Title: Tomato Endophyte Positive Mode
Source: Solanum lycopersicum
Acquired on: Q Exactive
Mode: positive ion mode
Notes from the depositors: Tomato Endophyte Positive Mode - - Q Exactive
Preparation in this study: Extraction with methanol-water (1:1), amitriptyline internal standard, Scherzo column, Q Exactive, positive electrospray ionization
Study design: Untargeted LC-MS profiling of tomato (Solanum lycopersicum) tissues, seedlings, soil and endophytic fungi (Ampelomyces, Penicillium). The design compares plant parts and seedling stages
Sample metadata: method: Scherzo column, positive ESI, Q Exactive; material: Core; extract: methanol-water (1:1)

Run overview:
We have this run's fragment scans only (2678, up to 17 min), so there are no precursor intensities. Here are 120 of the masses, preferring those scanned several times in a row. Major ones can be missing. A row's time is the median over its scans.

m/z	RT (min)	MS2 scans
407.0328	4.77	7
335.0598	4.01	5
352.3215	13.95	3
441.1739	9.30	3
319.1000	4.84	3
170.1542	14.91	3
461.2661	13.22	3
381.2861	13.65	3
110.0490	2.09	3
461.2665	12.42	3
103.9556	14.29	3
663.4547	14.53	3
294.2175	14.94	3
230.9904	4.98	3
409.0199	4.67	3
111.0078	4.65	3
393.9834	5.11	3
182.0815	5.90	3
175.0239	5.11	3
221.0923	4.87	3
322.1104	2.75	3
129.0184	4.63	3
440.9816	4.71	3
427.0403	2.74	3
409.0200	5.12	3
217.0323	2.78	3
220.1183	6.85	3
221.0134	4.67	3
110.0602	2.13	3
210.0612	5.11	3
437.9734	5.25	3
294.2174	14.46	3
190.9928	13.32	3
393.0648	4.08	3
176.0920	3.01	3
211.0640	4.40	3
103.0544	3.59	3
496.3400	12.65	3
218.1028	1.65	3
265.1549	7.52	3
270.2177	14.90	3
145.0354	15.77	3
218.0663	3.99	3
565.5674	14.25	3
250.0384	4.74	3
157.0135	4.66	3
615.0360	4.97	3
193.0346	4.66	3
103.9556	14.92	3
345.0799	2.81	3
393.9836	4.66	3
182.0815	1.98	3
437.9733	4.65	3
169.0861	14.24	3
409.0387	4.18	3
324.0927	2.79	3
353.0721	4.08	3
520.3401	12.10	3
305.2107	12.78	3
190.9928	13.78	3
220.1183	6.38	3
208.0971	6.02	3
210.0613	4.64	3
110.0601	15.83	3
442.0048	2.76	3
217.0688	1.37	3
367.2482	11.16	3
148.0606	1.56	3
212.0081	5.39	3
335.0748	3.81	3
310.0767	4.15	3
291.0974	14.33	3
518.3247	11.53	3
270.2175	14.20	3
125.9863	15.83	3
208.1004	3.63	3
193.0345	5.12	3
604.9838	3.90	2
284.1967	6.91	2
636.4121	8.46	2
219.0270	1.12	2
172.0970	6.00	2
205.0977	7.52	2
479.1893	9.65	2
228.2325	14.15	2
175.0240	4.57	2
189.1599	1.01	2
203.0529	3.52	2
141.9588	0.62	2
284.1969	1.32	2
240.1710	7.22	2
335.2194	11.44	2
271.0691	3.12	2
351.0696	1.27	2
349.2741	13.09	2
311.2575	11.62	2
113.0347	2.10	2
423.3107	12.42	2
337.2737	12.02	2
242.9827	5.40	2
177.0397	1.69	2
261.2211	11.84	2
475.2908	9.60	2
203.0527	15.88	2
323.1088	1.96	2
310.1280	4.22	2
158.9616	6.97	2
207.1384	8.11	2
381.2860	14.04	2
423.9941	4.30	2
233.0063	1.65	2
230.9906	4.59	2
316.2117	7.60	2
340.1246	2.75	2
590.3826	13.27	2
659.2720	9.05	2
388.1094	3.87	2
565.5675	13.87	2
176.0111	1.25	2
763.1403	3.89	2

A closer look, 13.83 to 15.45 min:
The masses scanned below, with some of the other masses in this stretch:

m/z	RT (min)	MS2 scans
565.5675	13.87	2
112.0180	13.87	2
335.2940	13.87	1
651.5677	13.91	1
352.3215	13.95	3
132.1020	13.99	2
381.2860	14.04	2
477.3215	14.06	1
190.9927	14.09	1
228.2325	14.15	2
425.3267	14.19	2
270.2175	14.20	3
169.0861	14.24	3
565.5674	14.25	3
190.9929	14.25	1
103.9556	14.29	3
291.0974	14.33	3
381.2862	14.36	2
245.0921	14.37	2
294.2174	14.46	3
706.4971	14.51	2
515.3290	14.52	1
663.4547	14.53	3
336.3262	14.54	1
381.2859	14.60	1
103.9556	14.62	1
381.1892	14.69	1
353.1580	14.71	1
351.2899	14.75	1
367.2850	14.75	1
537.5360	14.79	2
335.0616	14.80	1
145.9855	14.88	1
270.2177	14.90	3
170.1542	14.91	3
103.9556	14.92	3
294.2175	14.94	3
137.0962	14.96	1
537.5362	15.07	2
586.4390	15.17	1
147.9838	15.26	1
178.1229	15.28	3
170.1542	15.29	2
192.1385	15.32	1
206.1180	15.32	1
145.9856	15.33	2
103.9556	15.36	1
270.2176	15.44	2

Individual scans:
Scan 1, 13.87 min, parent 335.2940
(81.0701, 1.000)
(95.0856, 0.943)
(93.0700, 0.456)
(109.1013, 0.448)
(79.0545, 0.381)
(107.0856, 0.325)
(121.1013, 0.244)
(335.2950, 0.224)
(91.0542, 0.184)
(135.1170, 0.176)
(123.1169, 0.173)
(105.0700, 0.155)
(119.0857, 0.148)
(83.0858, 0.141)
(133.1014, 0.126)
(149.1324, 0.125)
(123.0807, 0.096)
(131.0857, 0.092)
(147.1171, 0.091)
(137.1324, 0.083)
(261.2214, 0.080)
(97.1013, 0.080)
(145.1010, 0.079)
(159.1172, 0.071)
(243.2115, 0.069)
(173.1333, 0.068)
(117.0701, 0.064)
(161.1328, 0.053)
The ion is C22H39O2+.
Peak assignments: 79.0545: C6H7+; 81.0701: C6H9+; 83.0858: C6H11+; 91.0542: C7H7+; 93.0700: C7H9+; 95.0856: C7H11+; 97.1013: C7H13+; 105.0700: C8H9+; 107.0856: C8H11+; 109.1013: C8H13+; 117.0701: C9H9+; 119.0857: C9H11+; 121.1013: C9H13+; 123.0807: C8H11O+; 123.1169: C9H15+; 131.0857: C10H11+; 133.1014: C10H13+; 135.1170: C10H15+; 137.1324: C10H17+ (C12H22O2 lost); 145.1010: C11H13+; 147.1171: C11H15+ (C11H24O2 lost); 149.1324: C11H17+ (C11H22O2 lost); 159.1172: C12H15+; 161.1328: C12H17+ (C10H22O2 lost); 173.1333: C13H17+; 261.2214: C18H29O+ (C4H10O lost); 335.2950: precursor

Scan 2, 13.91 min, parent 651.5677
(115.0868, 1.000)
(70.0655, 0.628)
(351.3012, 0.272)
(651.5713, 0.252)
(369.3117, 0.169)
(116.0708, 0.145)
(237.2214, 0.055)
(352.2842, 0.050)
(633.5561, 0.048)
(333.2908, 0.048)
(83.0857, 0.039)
Ion C39H75N2O5+, likely [M+H]+ of C39H74N2O5; structure open. Likely class: Carboxylic acids and derivatives.
Peak assignments: 70.0655: C4H8N+; 115.0868: C5H11N2O+; 116.0708: C5H10NO2+; 237.2214: C16H29O+; 333.2908: C21H37N2O+; 351.3012: C21H39N2O2+; 352.2842: C21H38NO3+; 369.3117: C21H41N2O3+; 633.5561: C39H73N2O4+ (H2O lost); 651.5713: precursor
Possible structures for C39H74N2O5 [M+H]+ (probability): CCCCCCCCC=CCCCCCCCC(=O)OC(CCCCCCCCCCCCC)CC(=O)NC(CCCN)C(=O)O (in silico) (12%); CCCCCCCCC=CCCCCCCCC(=O)OC(CCCCCCCC)CCCCCCC(=O)NC(CCCN)C(=O)O (8%); CCCCCCC=CCCCCCCCC(=O)OC(CCCCCCCCC)CCCCCCCC(=O)NC(CCCN)C(=O)O (5%); not listed (75%)

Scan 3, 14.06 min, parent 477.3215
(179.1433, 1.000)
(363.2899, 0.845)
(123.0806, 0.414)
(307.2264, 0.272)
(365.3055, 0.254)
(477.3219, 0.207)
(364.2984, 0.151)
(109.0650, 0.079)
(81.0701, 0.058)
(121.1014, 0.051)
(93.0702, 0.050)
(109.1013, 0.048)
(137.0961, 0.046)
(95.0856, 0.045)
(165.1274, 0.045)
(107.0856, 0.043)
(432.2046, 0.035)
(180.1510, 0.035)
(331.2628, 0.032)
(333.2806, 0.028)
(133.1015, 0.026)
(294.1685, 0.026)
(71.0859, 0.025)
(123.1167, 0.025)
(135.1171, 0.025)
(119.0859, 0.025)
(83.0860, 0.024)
Ion formula probably C28H45O6+. Another ion of the same compound would help confirm this.
Peak assignments: 81.0701: C6H9+; 93.0702: C7H9+; 95.0856: C7H11+; 107.0856: C8H11+; 109.0650: C7H9O+; 109.1013: C8H13+; 121.1014: C9H13+; 123.0806: C8H11O+; 137.0961: C9H13O+; 165.1274: C11H17O+; 179.1433: C12H19O+; 307.2264: C19H31O3+ (C9H14O3 lost); 363.2899: C23H39O3+ (C5H6O3 lost); 364.2984: C23H40O3+•; 365.3055: C23H41O3+ (C5H4O3 lost); 477.3219: precursor

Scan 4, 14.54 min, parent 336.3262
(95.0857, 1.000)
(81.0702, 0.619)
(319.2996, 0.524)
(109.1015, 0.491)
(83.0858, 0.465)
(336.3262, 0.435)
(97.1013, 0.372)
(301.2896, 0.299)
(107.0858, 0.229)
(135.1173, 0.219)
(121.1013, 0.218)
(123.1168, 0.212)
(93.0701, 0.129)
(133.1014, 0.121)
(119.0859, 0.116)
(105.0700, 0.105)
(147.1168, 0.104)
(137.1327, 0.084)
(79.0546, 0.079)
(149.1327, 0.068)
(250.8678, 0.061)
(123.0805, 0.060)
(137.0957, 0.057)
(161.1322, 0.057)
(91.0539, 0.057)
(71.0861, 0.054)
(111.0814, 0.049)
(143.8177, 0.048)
The ion is C22H42NO+.
Peak assignments: 71.0861: C5H11+; 79.0546: C6H7+; 81.0702: C6H9+; 83.0858: C6H11+; 91.0539: C7H7+; 93.0701: C7H9+; 95.0857: C7H11+; 97.1013: C7H13+; 105.0700: C8H9+; 107.0858: C8H11+; 109.1015: C8H13+; 111.0814: C7H11O+; 119.0859: C9H11+; 121.1013: C9H13+; 123.0805: C8H11O+; 123.1168: C9H15+; 133.1014: C10H13+; 135.1173: C10H15+; 137.0957: C9H13O+ (C13H29N lost); 137.1327: C10H17+ (C12H25NO lost); 147.1168: C11H15+; 149.1327: C11H17+ (C11H25NO lost); 161.1322: C12H17+; 301.2896: C22H37+ (H2O + NH3 lost); 319.2996: C22H39O+ (NH3 lost); 336.3262: precursor

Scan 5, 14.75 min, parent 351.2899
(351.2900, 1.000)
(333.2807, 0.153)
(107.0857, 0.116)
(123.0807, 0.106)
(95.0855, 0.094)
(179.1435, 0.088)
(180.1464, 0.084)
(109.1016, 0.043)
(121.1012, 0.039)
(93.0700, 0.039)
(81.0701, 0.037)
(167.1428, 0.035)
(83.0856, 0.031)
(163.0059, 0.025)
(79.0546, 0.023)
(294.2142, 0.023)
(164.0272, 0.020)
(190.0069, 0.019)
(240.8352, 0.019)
The ion is C22H39O3+.
Peak assignments: 79.0546: C6H7+; 81.0701: C6H9+; 83.0856: C6H11+; 93.0700: C7H9+; 95.0855: C7H11+; 107.0857: C8H11+; 109.1016: C8H13+; 121.1012: C9H13+; 123.0807: C8H11O+; 167.1428: C11H19O+ (C11H20O2 lost); 179.1435: C12H19O+ (C10H20O2 lost); 333.2807: C22H37O2+ (H2O lost); 351.2900: precursor

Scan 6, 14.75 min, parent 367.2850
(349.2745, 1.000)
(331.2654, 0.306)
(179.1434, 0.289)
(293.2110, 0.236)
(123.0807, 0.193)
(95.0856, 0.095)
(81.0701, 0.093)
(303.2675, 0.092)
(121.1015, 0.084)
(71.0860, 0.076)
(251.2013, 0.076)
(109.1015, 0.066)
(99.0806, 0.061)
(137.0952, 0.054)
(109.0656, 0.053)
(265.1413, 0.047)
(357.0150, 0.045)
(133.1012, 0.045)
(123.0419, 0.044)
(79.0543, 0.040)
Ion C22H39O4+, likely [M+H]+ of C22H38O4; structure open.
Peak assignments: 71.0860: C5H11+; 81.0701: C6H9+; 95.0856: C7H11+; 99.0806: C6H11O+; 109.0656: C7H9O+; 109.1015: C8H13+; 121.1015: C9H13+; 123.0807: C8H11O+; 133.1012: C10H13+; 179.1434: C12H19O+ (C10H20O3 lost); 251.2013: C16H27O2+ (C6H12O2 lost); 293.2110: C18H29O3+ (C4H10O lost); 303.2675: C21H35O+ (CH2O2 + H2O lost); 349.2745: C22H37O3+ (H2O lost)

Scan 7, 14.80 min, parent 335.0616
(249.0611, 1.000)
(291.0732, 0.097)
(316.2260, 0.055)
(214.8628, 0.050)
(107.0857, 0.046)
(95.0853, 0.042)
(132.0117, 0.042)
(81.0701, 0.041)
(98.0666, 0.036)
Tentative formulas, best first: C16H16ClN2O2S+ 0.68. Top candidate: [M+H]+ of C16H15ClN2O2S. If C16H16ClN2O2S+: assigned ions: 291.0732 C15H16ClN2S+, 132.0117 C4H6NO2S+, 107.0857 C8H11+, 95.0853 C7H11+, 81.0701 C6H9+.

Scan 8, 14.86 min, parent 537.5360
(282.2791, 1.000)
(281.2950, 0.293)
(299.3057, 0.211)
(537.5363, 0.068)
[M+H]+ of C34H68N2O2; probably N-[2-(hexadecanoylamino)ethyl]hexadecanamide, CCCCCCCCCCCCCCCC(=O)NCCNC(=O)CCCCCCCCCCCCCCC or a near isomer.
Peak assignments: 281.2950: C18H37N2+; 282.2791: C18H36NO+; 299.3057: C18H39N2O+; 537.5363: precursor

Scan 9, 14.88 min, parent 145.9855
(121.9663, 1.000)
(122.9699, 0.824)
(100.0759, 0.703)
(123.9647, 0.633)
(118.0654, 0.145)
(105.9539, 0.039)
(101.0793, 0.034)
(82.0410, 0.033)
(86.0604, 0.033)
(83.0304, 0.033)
Reads as inorganic or metal-containing ion.

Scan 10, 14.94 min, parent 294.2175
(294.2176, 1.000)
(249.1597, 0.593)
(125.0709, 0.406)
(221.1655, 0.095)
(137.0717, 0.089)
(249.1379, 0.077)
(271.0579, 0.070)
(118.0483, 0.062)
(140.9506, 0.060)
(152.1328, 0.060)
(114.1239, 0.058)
Tentative formulas, best first: C16H28N3O2+ 0.52. If C16H28N3O2+: assigned ions: 249.1597 C14H21N2O2+, 221.1655 C13H21N2O+, 137.0717 C7H9N2O+, 125.0709 C6H9N2O+. Losses from the precursor: C2H7N to 249.1597.

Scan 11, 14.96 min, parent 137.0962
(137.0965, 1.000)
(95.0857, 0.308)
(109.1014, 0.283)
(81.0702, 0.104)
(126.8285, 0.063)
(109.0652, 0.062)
Ion C9H13O+, likely [M+H]+ of C9H12O; structure open.
Peak assignments: 81.0702: C6H9+ (C3H4O lost); 95.0857: C7H11+ (C2H2O lost); 109.0652: C7H9O+ (C2H4 lost); 109.1014: C8H13+ (CO lost); 137.0965: precursor
Possible structures for C9H12O [M+H]+ (probability): 2-cyclohex-2-en-1-ylidenepropanal, CC(C=O)=C1C=CCCC1 (23%); 6-methyl-2,3,6,7-tetrahydro-1-benzofuran, CC1C=CC2=C(C1)OCC2 (6%); 5,5-dimethylcyclohexa-1,3-diene-1-carbaldehyde, CC1(C)C=CC=C(C=O)C1 (5%); not listed (66%)

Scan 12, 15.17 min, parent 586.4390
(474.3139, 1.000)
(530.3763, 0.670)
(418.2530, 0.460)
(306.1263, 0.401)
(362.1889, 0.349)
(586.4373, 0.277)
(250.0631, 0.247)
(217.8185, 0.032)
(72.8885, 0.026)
Ion C36H61NO3P+, likely [M+H]+ of C36H60NO3P; structure open.
Peak assignments: 250.0631: C12H13NO3P+; 306.1263: C16H21NO3P+; 362.1889: C20H29NO3P+; 418.2530: C24H37NO3P+ (C12H24 lost); 474.3139: C28H45NO3P+ (C8H16 lost); 530.3763: C32H53NO3P+ (C4H8 lost); 586.4373: precursor
Possible structures for C36H60NO3P [M+H]+ (probability): CCCCN(CCCC)P(=O)(Oc1ccc(C(C)(C)C)cc1C(C)(C)C)Oc1ccc(C(C)(C)C)cc1C(C)(C)C (in silico) (11%); CC(C)(C)c1cc(C(C)(C)C)c(OP(N)(=O)Oc2c(C(C)(C)C)cc(C(C)(C)C)cc2C(C)(C)C)c(C(C)(C)C)c1 (in silico) (3%); not listed (86%)

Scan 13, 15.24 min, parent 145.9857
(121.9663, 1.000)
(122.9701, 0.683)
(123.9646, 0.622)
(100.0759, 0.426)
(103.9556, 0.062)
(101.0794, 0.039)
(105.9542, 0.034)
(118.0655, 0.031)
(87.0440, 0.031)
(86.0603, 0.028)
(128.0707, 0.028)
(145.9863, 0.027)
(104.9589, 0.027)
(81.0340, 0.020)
Reads as inorganic or metal-containing ion.

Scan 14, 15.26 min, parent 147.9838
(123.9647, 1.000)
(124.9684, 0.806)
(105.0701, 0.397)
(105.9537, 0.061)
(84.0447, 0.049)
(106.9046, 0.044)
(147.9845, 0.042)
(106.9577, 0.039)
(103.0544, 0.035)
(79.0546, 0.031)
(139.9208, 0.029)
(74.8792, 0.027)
Reads as inorganic or metal-containing ion.

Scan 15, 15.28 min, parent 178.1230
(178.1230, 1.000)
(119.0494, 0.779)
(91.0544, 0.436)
The ion is C11H16NO+.
Peak assignments: 91.0544: C7H7+ (C4H9NO lost); 119.0494: C8H7O+ (C3H9N lost); 178.1230: precursor
Possible structures for C11H16NO [M]+ (probability): trimethyl(phenacyl)azanium, C[N+](C)(C)CC(=O)c1ccccc1 (28%); (2-formylphenyl)methyl-trimethylazanium, C[N+](C)(C)Cc1ccccc1C=O (18%); [(E)-2-(4-hydroxyphenyl)ethenyl]-trimethylazanium, C[N+](C)(C)C=Cc1ccc(O)cc1 (13%); trimethyl-(4-methylbenzoyl)azanium, Cc1ccc(C(=O)[N+](C)(C)C)cc1 (5%); not listed (36%)

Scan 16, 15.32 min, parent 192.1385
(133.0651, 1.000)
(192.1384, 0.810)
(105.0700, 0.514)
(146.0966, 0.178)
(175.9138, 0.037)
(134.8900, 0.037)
Ion C12H18NO+, likely [M+H]+ of C12H17NO; structure open.
Peak assignments: 105.0700: C8H9+ (C4H9NO lost); 133.0651: C9H9O+ (C3H9N lost); 146.0966: C10H12N+ (C2H6O lost); 192.1384: precursor

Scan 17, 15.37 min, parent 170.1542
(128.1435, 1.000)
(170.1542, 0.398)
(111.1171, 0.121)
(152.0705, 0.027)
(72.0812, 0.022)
Ion C10H20NO+, likely [M+H]+ of C10H19NO; structure open.
Peak assignments: 111.1171: C8H15+ (C2H5NO lost); 128.1435: C8H18N+ (C2H2O lost); 170.1542: precursor
Possible structures for C10H19NO [M+H]+ (probability): N-oct-7-enylacetamide, C=CCCCCCCNC(C)=O (12%); not listed (88%)

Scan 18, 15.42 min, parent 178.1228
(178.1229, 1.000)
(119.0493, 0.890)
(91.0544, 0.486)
The ion is C11H16NO+.
Peak assignments: 91.0544: C7H7+ (C4H9NO lost); 119.0493: C8H7O+ (C3H9N lost); 178.1229: precursor
Possible structures for C11H16NO [M]+ (probability): trimethyl(phenacyl)azanium, C[N+](C)(C)CC(=O)c1ccccc1 (28%); (2-formylphenyl)methyl-trimethylazanium, C[N+](C)(C)Cc1ccccc1C=O (18%); [(E)-2-(4-hydroxyphenyl)ethenyl]-trimethylazanium, C[N+](C)(C)C=Cc1ccc(O)cc1 (13%); trimethyl-(4-methylbenzoyl)azanium, Cc1ccc(C(=O)[N+](C)(C)C)cc1 (5%); not listed (36%)

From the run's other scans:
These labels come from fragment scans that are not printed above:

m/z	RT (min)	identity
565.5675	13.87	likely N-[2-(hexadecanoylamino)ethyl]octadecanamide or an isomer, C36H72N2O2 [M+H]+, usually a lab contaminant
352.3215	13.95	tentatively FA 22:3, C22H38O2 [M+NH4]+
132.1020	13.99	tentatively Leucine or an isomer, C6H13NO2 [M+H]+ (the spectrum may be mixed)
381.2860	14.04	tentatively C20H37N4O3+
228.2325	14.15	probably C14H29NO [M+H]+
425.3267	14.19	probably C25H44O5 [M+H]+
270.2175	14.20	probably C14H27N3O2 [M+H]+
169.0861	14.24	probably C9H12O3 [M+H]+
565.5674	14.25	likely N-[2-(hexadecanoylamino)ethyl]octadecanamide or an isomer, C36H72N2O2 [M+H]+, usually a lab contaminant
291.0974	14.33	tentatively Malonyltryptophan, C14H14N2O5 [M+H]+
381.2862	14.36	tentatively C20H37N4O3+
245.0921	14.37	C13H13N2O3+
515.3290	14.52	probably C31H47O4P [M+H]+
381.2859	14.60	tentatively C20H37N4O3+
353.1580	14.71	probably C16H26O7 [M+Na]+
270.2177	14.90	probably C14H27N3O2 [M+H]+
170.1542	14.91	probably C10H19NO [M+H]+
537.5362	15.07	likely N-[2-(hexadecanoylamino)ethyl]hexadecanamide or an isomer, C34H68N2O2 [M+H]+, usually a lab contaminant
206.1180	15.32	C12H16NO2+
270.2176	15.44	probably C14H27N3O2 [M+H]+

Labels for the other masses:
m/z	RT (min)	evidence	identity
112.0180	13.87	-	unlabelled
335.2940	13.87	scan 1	C22H39O2+
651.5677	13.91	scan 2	probably C39H74N2O5 [M+H]+
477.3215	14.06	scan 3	tentatively C28H45O6+
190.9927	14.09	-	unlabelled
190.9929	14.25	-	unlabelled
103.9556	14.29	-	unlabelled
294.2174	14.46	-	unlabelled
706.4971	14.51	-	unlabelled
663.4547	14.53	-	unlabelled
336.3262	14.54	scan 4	C22H42NO+
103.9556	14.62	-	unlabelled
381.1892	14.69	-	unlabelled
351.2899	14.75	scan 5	C22H39O3+
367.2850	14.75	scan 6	probably C22H38O4 [M+H]+
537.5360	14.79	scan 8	likely N-[2-(hexadecanoylamino)ethyl]hexadecanamide or an isomer, C34H68N2O2 [M+H]+, usually a lab contaminant
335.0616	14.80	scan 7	unlabelled
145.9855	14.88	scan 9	probably an inorganic or metal-containing ion
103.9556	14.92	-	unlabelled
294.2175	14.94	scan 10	unlabelled
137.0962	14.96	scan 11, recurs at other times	probably C9H12O [M+H]+ (perhaps background, or a peak's tail)
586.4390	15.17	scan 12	probably C36H60NO3P [M+H]+
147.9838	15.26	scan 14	probably an inorganic or metal-containing ion
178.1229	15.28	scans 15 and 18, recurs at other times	C11H16NO+ (perhaps background, or a peak's tail)
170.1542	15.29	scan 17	probably C10H19NO [M+H]+
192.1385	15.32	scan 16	probably C12H17NO [M+H]+
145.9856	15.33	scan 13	probably an inorganic or metal-containing ion
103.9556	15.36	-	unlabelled